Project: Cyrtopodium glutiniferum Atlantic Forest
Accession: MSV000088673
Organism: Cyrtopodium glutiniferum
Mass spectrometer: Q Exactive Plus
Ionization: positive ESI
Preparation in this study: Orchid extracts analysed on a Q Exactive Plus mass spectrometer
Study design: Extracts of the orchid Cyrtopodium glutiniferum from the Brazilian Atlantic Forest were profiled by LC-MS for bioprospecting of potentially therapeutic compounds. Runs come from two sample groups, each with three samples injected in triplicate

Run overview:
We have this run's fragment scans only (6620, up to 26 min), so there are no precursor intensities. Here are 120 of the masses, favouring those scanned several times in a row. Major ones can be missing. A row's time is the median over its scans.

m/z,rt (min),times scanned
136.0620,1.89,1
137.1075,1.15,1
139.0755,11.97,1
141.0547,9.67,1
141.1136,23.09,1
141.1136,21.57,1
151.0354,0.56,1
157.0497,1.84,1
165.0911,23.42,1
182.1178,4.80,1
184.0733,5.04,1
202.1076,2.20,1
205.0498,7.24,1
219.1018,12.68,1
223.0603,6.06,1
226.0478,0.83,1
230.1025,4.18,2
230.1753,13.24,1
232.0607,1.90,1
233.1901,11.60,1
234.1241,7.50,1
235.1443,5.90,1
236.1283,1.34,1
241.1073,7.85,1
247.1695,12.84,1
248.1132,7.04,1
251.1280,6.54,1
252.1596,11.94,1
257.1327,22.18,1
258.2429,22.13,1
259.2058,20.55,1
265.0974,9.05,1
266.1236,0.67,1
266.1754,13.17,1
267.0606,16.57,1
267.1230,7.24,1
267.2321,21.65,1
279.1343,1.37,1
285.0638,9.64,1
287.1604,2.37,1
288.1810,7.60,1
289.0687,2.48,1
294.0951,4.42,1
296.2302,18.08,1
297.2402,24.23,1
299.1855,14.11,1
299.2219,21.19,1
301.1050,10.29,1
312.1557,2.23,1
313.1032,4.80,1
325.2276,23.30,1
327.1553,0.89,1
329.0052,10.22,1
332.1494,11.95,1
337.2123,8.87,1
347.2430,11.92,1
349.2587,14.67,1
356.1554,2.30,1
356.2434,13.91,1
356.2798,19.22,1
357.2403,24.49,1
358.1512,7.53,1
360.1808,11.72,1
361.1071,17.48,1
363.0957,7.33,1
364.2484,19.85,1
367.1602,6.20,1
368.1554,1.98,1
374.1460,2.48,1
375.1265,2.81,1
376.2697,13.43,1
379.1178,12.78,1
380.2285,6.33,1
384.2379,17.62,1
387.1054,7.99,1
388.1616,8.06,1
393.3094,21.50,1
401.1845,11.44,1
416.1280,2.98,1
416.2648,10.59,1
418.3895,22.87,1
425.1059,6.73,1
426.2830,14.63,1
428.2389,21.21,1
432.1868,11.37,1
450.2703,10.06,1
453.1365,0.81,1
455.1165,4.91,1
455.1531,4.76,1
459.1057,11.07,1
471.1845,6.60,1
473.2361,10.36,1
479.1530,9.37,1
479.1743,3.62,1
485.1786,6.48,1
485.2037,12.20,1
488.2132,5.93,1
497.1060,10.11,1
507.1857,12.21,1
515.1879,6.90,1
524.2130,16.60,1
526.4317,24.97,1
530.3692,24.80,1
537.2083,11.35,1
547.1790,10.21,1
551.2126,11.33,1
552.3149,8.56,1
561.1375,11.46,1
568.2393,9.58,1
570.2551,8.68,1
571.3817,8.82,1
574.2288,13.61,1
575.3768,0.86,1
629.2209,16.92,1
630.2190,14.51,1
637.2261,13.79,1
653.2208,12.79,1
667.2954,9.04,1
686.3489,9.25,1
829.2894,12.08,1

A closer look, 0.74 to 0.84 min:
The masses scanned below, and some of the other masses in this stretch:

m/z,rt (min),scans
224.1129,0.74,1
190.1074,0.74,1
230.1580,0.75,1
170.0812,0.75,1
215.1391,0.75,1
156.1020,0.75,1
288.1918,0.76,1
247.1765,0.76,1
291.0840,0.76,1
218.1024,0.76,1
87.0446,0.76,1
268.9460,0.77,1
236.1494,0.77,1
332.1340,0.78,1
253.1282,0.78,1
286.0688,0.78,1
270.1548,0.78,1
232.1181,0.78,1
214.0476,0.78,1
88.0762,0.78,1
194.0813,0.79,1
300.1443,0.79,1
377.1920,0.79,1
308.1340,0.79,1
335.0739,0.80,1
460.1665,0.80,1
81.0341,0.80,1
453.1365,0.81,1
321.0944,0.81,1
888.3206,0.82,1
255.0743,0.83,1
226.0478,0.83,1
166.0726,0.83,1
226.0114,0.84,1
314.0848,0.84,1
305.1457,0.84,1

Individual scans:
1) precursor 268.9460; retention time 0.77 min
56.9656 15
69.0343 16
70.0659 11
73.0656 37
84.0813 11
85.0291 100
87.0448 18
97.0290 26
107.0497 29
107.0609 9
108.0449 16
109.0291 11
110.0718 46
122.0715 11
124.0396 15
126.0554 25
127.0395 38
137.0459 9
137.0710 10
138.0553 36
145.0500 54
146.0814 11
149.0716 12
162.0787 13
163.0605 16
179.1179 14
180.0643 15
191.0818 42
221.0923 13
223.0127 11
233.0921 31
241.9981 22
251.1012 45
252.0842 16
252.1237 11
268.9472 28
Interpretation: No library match. No confident formula.

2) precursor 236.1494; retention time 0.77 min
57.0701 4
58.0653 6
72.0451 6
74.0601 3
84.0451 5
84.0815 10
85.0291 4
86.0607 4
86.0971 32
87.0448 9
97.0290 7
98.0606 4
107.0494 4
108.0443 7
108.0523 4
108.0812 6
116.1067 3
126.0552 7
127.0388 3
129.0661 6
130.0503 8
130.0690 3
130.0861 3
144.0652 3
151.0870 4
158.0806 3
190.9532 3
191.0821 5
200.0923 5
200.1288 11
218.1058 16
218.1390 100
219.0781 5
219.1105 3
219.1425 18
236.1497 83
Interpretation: Likely formula C10H21NO5 ([M+H]+, ion C10H22NO5+). Estimated probability 0.98.
Assigned peaks:
- 57.0701: C4H9+ loss of C6H13NO5
- 58.0653: C3H8N+ loss of C7H14O5
- 72.0451: C3H6NO+ loss of C7H16O4
- 84.0451: C4H6NO+
- 84.0815: C5H10N+ loss of C5H12O5
- 86.0607: C4H8NO+ loss of C6H14O4
- 86.0971: C5H12N+ loss of C5H10O5
- 87.0448: C4H7O2+ loss of C6H15NO3
- 97.0290: C5H5O2+
- 107.0494: C7H7O+
- 108.0443: C6H6NO+
- 108.0812: C7H10N+
- 126.0552: C6H8NO2+
- 200.1288: C10H18NO3+ loss of 2 H2O
- 218.1390: C10H20NO4+ loss of H2O
- 236.1497: C10H22NO5+ (precursor)

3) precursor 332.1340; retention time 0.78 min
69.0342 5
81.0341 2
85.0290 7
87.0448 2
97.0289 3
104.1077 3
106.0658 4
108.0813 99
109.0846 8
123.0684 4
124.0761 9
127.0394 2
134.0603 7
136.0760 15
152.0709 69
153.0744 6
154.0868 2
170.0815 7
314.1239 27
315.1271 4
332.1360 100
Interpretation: The ion is C14H22NO8+. Estimated probability 1.00. Likely class: Pyridines and derivatives.
Assigned peaks:
- 69.0342: C4H5O+
- 85.0290: C4H5O2+
- 108.0813: C7H10N+
- 124.0761: C7H10NO+
- 134.0603: C8H8NO+ loss of C6H14O7
- 136.0760: C8H10NO+ loss of C6H12O7
- 152.0709: C8H10NO2+ loss of C6H12O6
- 170.0815: C8H12NO3+ loss of C6H10O5
- 314.1239: C14H20NO7+ loss of H2O
- 332.1360: C14H22NO8+ (precursor)

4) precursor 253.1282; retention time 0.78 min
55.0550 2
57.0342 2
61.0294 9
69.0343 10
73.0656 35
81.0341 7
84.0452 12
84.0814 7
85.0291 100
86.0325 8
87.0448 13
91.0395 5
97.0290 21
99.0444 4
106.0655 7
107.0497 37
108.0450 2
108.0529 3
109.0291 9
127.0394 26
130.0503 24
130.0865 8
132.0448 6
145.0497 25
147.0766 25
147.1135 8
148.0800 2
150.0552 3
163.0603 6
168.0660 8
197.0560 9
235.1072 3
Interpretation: Likely formula C10H20O7 ([M+H]+, ion C10H21O7+). Estimated probability 0.93.
Assigned peaks:
- 61.0294: C2H5O2+ loss of C8H16O5
- 69.0343: C4H5O+
- 73.0656: C4H9O+ loss of C6H12O6
- 81.0341: C5H5O+
- 85.0291: C4H5O2+
- 87.0448: C4H7O2+ loss of C6H14O5
- 91.0395: C3H7O3+ loss of C7H14O4
- 97.0290: C5H5O2+
- 99.0444: C5H7O2+
- 107.0497: C7H7O+
- 109.0291: C6H5O2+
- 127.0394: C6H7O3+
- 163.0603: C6H11O5+ loss of C4H10O2

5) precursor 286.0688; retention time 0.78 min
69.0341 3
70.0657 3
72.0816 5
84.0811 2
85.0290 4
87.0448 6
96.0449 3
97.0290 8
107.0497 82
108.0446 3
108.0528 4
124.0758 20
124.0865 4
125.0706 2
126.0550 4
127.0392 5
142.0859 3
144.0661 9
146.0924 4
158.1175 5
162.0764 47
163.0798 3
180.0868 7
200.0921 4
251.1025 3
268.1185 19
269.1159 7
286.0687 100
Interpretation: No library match. Candidate ion formulas, none certain: C8H17NO8P+ 0.58. Assuming C8H17NO8P+: peaks explained: 180.0868 C6H14NO5+, 162.0764 C6H12NO4+, 144.0661 C6H10NO3+, 127.0392 C6H7O3+, 126.0550 C6H8NO2+, 124.0758 C7H10NO+, 107.0497 C7H7O+, 97.0290 C5H5O2+, 87.0448 C4H7O2+, 85.0290 C4H5O2+, 72.0816 C4H10N+.

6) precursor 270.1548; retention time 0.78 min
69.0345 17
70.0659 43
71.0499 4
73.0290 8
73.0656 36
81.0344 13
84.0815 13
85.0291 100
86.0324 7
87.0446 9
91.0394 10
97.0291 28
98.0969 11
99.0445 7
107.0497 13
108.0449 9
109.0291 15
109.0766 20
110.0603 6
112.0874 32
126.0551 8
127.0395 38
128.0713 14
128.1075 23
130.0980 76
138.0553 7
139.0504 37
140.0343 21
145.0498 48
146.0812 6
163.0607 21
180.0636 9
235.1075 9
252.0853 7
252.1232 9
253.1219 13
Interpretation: The ion is C10H24NO7+. Estimated probability 0.98.
Assigned peaks:
- 69.0345: C4H5O+
- 71.0499: C4H7O+
- 73.0290: C3H5O2+
- 73.0656: C4H9O+ loss of C6H15NO6
- 81.0344: C5H5O+
- 85.0291: C4H5O2+
- 87.0446: C4H7O2+
- 91.0394: C3H7O3+ loss of C7H17NO4
- 97.0291: C5H5O2+
- 99.0445: C5H7O2+
- 107.0497: C7H7O+
- 109.0291: C6H5O2+
- 127.0395: C6H7O3+
- 145.0498: C6H9O4+

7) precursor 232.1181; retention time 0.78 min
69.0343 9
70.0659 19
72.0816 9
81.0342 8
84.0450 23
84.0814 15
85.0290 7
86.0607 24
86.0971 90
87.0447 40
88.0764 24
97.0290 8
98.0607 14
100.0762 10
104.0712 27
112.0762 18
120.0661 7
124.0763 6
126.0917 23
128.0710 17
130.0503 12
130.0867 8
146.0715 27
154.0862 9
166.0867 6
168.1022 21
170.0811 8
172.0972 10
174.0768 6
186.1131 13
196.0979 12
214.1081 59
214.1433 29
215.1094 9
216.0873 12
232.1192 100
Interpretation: The ion is C10H18NO5+. Estimated probability 1.00.
Assigned peaks:
- 69.0343: C4H5O+ loss of C6H13NO4
- 70.0659: C4H8N+ loss of C6H10O5
- 72.0816: C4H10N+ loss of C6H8O5
- 81.0342: C5H5O+ loss of C5H13NO4
- 84.0450: C4H6NO+ loss of C6H12O4
- 84.0814: C5H10N+ loss of C5H8O5
- 85.0290: C4H5O2+ loss of C6H13NO3
- 86.0607: C4H8NO+ loss of C6H10O4
- 86.0971: C5H12N+ loss of C5H6O5
- 87.0447: C4H7O2+ loss of C6H11NO3
- 88.0764: C4H10NO+ loss of C6H8O4
- 97.0290: C5H5O2+ loss of C5H13NO3
- 98.0607: C5H8NO+ loss of C5H10O4
- 100.0762: C5H10NO+ loss of C5H8O4
- 104.0712: C4H10NO2+ loss of C6H8O3
- 112.0762: C6H10NO+ loss of C4H8O4
- 120.0661: C4H10NO3+ loss of C6H8O2
- 124.0763: C7H10NO+ loss of C3H8O4
- 126.0917: C7H12NO+ loss of C3H6O4
- 128.0710: C6H10NO2+ loss of C4H8O3
- 130.0503: C5H8NO3+ loss of C5H10O2
- 130.0867: C6H12NO2+ loss of C4H6O3
- 154.0862: C8H12NO2+ loss of C2H6O3
- 166.0867: C9H12NO2+
- 168.1022: C9H14NO2+ loss of CH2O2 + H2O
- 170.0811: C8H12NO3+ loss of C2H6O2
- 172.0972: C8H14NO3+ loss of C2H4O2
- 174.0768: C7H12NO4+ loss of C3H6O
- 186.1131: C9H16NO3+ loss of CH2O2
- 196.0979: C10H14NO3+ loss of 2 H2O
- 214.1081: C10H16NO4+ loss of H2O
- 216.0873: C9H14NO5+ loss of CH4
- 232.1192: C10H18NO5+ (precursor)

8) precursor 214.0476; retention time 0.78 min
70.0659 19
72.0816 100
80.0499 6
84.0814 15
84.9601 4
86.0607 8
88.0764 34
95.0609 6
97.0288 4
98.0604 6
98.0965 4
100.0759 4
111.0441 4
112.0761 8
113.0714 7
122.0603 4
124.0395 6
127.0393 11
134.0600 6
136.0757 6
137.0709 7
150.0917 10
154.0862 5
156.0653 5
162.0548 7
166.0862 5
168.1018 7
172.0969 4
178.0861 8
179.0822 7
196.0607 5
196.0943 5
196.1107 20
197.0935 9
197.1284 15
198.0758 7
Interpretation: Ion formula probably C10H9NNaO3+. Another ion of the same compound would help confirm this. Much of the strong signal is not assigned to this ion.

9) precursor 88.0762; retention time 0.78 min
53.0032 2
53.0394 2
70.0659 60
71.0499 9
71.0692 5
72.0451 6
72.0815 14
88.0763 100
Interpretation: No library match. No confident formula. Precursor loses NH3 to 71.0499, H2O to 70.0659. Small ions: 72.0815 C4H10N+, 72.0451 C3H6NO+, 71.0499 C4H7O+, 70.0659 C4H8N+. Often a marker: 70.0659 (proline immonium); isomers are possible.

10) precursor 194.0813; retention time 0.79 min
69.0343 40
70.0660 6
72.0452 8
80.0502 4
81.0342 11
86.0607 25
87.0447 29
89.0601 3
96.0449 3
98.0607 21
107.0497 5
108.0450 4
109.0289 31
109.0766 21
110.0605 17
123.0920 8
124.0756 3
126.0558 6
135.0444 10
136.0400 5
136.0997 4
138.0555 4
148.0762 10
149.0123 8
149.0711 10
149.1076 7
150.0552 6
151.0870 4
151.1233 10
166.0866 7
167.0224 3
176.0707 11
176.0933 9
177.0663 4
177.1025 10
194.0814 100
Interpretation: Likely formula C10H11NO3 ([M+H]+, ion C10H12NO3+). Estimated probability 0.82.
Assigned peaks:
- 69.0343: C4H5O+ loss of C6H7NO2
- 70.0660: C4H8N+ loss of C6H4O3
- 72.0452: C3H6NO+ loss of C7H6O2
- 80.0502: C5H6N+ loss of C5H6O3
- 81.0342: C5H5O+ loss of C5H7NO2
- 86.0607: C4H8NO+ loss of C6H4O2
- 87.0447: C4H7O2+ loss of C6H5NO
- 89.0601: C4H9O2+ loss of C6H3NO
- 96.0449: C5H6NO+ loss of C5H6O2
- 98.0607: C5H8NO+ loss of C5H4O2
- 107.0497: C7H7O+ loss of C3H5NO2
- 108.0450: C6H6NO+ loss of C4H6O2
- 109.0289: C6H5O2+ loss of C4H7NO
- 110.0605: C6H8NO+ loss of C4H4O2
- 124.0756: C7H10NO+ loss of C3H2O2
- 126.0558: C6H8NO2+ loss of C4H4O
- 135.0444: C8H7O2+ loss of C2H5NO
- 136.0400: C7H6NO2+ loss of C3H6O
- 138.0555: C7H8NO2+ loss of C3H4O
- 148.0762: C9H10NO+ loss of CH2O2
- 150.0552: C8H8NO2+ loss of C2H4O
- 166.0866: C9H12NO2+ loss of CO
- 176.0707: C10H10NO2+ loss of H2O
- 194.0814: C10H12NO3+ (precursor)

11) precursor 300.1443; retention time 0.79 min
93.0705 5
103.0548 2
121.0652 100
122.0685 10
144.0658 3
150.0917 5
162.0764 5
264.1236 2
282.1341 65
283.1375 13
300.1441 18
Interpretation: The ion is C14H22NO6+. Estimated probability 1.00.
Assigned peaks:
- 93.0705: C7H9+
- 121.0652: C8H9O+ loss of C6H13NO5
- 150.0917: C9H12NO+ loss of C5H10O5
- 162.0764: C6H12NO4+ loss of C8H10O2
- 282.1341: C14H20NO5+ loss of H2O
- 300.1441: C14H22NO6+ (precursor)

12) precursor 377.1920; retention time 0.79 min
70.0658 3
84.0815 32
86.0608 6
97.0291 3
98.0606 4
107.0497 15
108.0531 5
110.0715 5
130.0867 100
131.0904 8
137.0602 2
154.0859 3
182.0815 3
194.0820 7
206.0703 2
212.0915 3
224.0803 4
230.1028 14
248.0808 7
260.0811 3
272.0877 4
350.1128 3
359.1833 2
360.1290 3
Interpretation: Ion formula probably C16H29N2O8+. Estimated probability 0.79.
Assigned peaks:
- 84.0815: C5H10N+
- 86.0608: C4H8NO+
- 107.0497: C7H7O+
- 130.0867: C6H12NO2+
- 194.0820: C10H12NO3+
- 230.1028: C10H16NO5+ loss of C6H13NO3

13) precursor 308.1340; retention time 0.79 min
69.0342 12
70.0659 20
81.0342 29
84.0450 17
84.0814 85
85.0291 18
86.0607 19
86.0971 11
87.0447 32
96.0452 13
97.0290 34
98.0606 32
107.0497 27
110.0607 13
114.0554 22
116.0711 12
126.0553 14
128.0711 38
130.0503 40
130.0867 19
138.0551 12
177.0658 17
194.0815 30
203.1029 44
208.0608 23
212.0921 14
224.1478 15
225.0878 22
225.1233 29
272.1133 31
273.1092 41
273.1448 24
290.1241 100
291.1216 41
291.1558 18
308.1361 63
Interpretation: Ion formula probably C12H22NO8+. Estimated probability 0.82.
Assigned peaks:
- 69.0342: C4H5O+
- 70.0659: C4H8N+
- 81.0342: C5H5O+
- 84.0450: C4H6NO+
- 84.0814: C5H10N+
- 85.0291: C4H5O2+
- 86.0607: C4H8NO+
- 86.0971: C5H12N+
- 87.0447: C4H7O2+
- 96.0452: C5H6NO+
- 97.0290: C5H5O2+
- 98.0606: C5H8NO+
- 107.0497: C7H7O+
- 110.0607: C6H8NO+ loss of C6H14O7
- 114.0554: C5H8NO2+ loss of C7H14O6
- 116.0711: C5H10NO2+ loss of C7H12O6
- 126.0553: C6H8NO2+ loss of C6H14O6
- 128.0711: C6H10NO2+ loss of C6H12O6
- 130.0503: C5H8NO3+ loss of C7H14O5
- 130.0867: C6H12NO2+ loss of C6H10O6
- 138.0551: C7H8NO2+
- 194.0815: C10H12NO3+
- 208.0608: C10H10NO4+
- 212.0921: C10H14NO4+
- 272.1133: C12H18NO6+ loss of 2 H2O
- 290.1241: C12H20NO7+ loss of H2O
- 308.1361: C12H22NO8+ (precursor)

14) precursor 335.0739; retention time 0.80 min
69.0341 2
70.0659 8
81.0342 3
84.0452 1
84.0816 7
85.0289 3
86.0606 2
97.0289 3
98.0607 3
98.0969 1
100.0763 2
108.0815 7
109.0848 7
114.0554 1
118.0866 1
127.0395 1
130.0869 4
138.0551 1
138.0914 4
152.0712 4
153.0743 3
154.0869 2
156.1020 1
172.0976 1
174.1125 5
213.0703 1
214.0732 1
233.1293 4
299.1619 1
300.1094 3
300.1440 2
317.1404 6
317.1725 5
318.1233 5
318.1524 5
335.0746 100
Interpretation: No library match. No confident formula. Small ions: 172.0976 C8H14NO3+, 154.0869 C8H12NO2+, 152.0712 C8H10NO2+, 138.0551 C7H8NO2+, 130.0869 C6H12NO2+, 127.0395 C6H7O3+, 118.0866 C5H12NO2+, 114.0554 C5H8NO2+, 108.0815 C7H10N+, 100.0763 C5H10NO+, 98.0969 C6H12N+, 98.0607 C5H8NO+, 97.0289 C5H5O2+, 86.0606 C4H8NO+, 85.0289 C4H5O2+, 84.0452 C4H6NO+, 81.0342 C5H5O+, 70.0659 C4H8N+, 69.0341 C4H5O+. Often a marker: 84.0452 (glutamate or glutamine fragment), 70.0659 (proline immonium); isomers are possible.

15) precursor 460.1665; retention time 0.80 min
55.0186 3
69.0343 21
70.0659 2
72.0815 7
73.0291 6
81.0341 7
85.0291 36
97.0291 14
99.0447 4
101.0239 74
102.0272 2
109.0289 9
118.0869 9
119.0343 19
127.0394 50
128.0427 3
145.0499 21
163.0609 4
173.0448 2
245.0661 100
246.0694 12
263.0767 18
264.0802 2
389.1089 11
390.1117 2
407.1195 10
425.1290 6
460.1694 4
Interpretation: Likely formula C16H26O14 ([M+NH4]+, ion C16H30NO14+). Estimated probability 0.99.
Possible structures for C16H26O14 [M+NH4]+ (probability):
- O=C(O)CCC(=O)OCC1OC(OC2C(CO)OC(O)C(O)C2O)C(O)C(O)C1O (10%)
- O=C(O)CCC(=O)OCC1OC(OC2(CO)OC(CO)C(O)C2O)C(O)C(O)C1O (5%)
- something else (85%)
Assigned peaks:
- 69.0343: C4H5O+
- 73.0291: C3H5O2+
- 81.0341: C5H5O+
- 85.0291: C4H5O2+
- 97.0291: C5H5O2+
- 101.0239: C4H5O3+
- 109.0289: C6H5O2+
- 119.0343: C4H7O4+
- 127.0394: C6H7O3+
- 145.0499: C6H9O4+
- 245.0661: C10H13O7+
- 263.0767: C10H15O8+ loss of C6H15NO6
- 389.1089: C16H21O11+
- 407.1195: C16H23O12+ loss of 2 H2O + NH3
- 460.1694: C16H30NO14+ (precursor)

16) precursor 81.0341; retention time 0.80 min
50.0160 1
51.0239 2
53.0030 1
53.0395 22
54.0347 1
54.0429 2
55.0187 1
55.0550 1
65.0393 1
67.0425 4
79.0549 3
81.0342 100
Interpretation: Ion formula probably C5H5O+. Estimated probability 0.75.
Assigned peaks:
- 51.0239: C4H3+ loss of CH2O
- 53.0030: C3HO+ loss of C2H4
- 53.0395: C4H5+ loss of CO
- 81.0342: C5H5O+ (precursor)

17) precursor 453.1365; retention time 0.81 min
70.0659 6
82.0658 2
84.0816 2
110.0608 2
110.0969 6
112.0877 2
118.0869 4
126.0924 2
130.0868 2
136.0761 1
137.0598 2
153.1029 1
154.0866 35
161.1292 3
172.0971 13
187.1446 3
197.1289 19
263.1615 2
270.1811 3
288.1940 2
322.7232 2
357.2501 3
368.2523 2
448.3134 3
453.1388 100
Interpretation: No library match. Candidate ion formulas, none certain: C17H21N6O9+ 0.15. Small ions: 172.0971 C8H14NO3+, 161.1292 C7H17N2O2+, 154.0866 C8H12NO2+, 130.0868 C6H12NO2+, 118.0869 C5H12NO2+, 112.0877 C5H10N3+, 110.0969 C7H12N+, 110.0608 C6H8NO+, 82.0658 C5H8N+.

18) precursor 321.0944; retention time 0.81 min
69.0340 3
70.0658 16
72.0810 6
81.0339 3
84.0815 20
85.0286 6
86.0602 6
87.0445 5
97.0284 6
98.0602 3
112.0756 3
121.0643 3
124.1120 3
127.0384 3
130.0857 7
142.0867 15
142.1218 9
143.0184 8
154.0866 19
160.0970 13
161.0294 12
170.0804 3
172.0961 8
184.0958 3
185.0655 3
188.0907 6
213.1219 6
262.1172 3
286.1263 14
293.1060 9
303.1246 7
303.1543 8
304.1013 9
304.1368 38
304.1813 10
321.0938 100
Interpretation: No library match. No confident formula. Small ions: 154.0866 C8H12NO2+, 142.0867 C7H12NO2+, 98.0602 C5H8NO+, 97.0284 C5H5O2+, 87.0445 C4H7O2+, 86.0602 C4H8NO+, 85.0286 C4H5O2+, 84.0815 C5H10N+, 81.0339 C5H5O+, 72.0810 C4H10N+, 70.0658 C4H8N+, 69.0340 C4H5O+. Often a marker: 84.0815 (lysine or pipecolate immonium), 70.0658 (proline immonium); isomers are possible.

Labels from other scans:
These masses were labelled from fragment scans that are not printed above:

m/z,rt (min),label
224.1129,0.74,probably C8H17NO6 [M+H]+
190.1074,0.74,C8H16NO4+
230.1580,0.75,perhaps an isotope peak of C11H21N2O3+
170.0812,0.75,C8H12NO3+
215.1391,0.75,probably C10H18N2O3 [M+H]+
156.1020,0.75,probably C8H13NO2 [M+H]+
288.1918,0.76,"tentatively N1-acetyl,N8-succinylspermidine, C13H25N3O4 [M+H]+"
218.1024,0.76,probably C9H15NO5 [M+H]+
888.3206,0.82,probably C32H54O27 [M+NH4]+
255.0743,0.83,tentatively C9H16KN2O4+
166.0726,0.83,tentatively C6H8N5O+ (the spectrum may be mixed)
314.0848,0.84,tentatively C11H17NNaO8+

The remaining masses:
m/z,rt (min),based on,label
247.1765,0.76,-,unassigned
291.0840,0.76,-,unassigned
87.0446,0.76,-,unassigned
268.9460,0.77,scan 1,unassigned
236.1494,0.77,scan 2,probably C10H21NO5 [M+H]+
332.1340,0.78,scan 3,C14H22NO8+
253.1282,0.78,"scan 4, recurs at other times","probably C10H20O7 [M+H]+ (perhaps background, or a peak's tail)"
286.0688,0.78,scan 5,unassigned
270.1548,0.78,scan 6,C10H24NO7+
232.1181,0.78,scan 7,C10H18NO5+
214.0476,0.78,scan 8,tentatively C10H9NNaO3+ (the spectrum may be mixed)
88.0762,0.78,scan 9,unassigned
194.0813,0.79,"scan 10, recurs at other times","probably C10H11NO3 [M+H]+ (perhaps background, or a peak's tail)"
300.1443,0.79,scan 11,C14H22NO6+
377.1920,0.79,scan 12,tentatively C16H29N2O8+
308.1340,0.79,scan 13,tentatively C12H22NO8+
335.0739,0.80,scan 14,unassigned
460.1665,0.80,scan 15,probably C16H26O14 [M+NH4]+
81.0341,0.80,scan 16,tentatively C5H5O+
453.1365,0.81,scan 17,unassigned
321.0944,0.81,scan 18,unassigned
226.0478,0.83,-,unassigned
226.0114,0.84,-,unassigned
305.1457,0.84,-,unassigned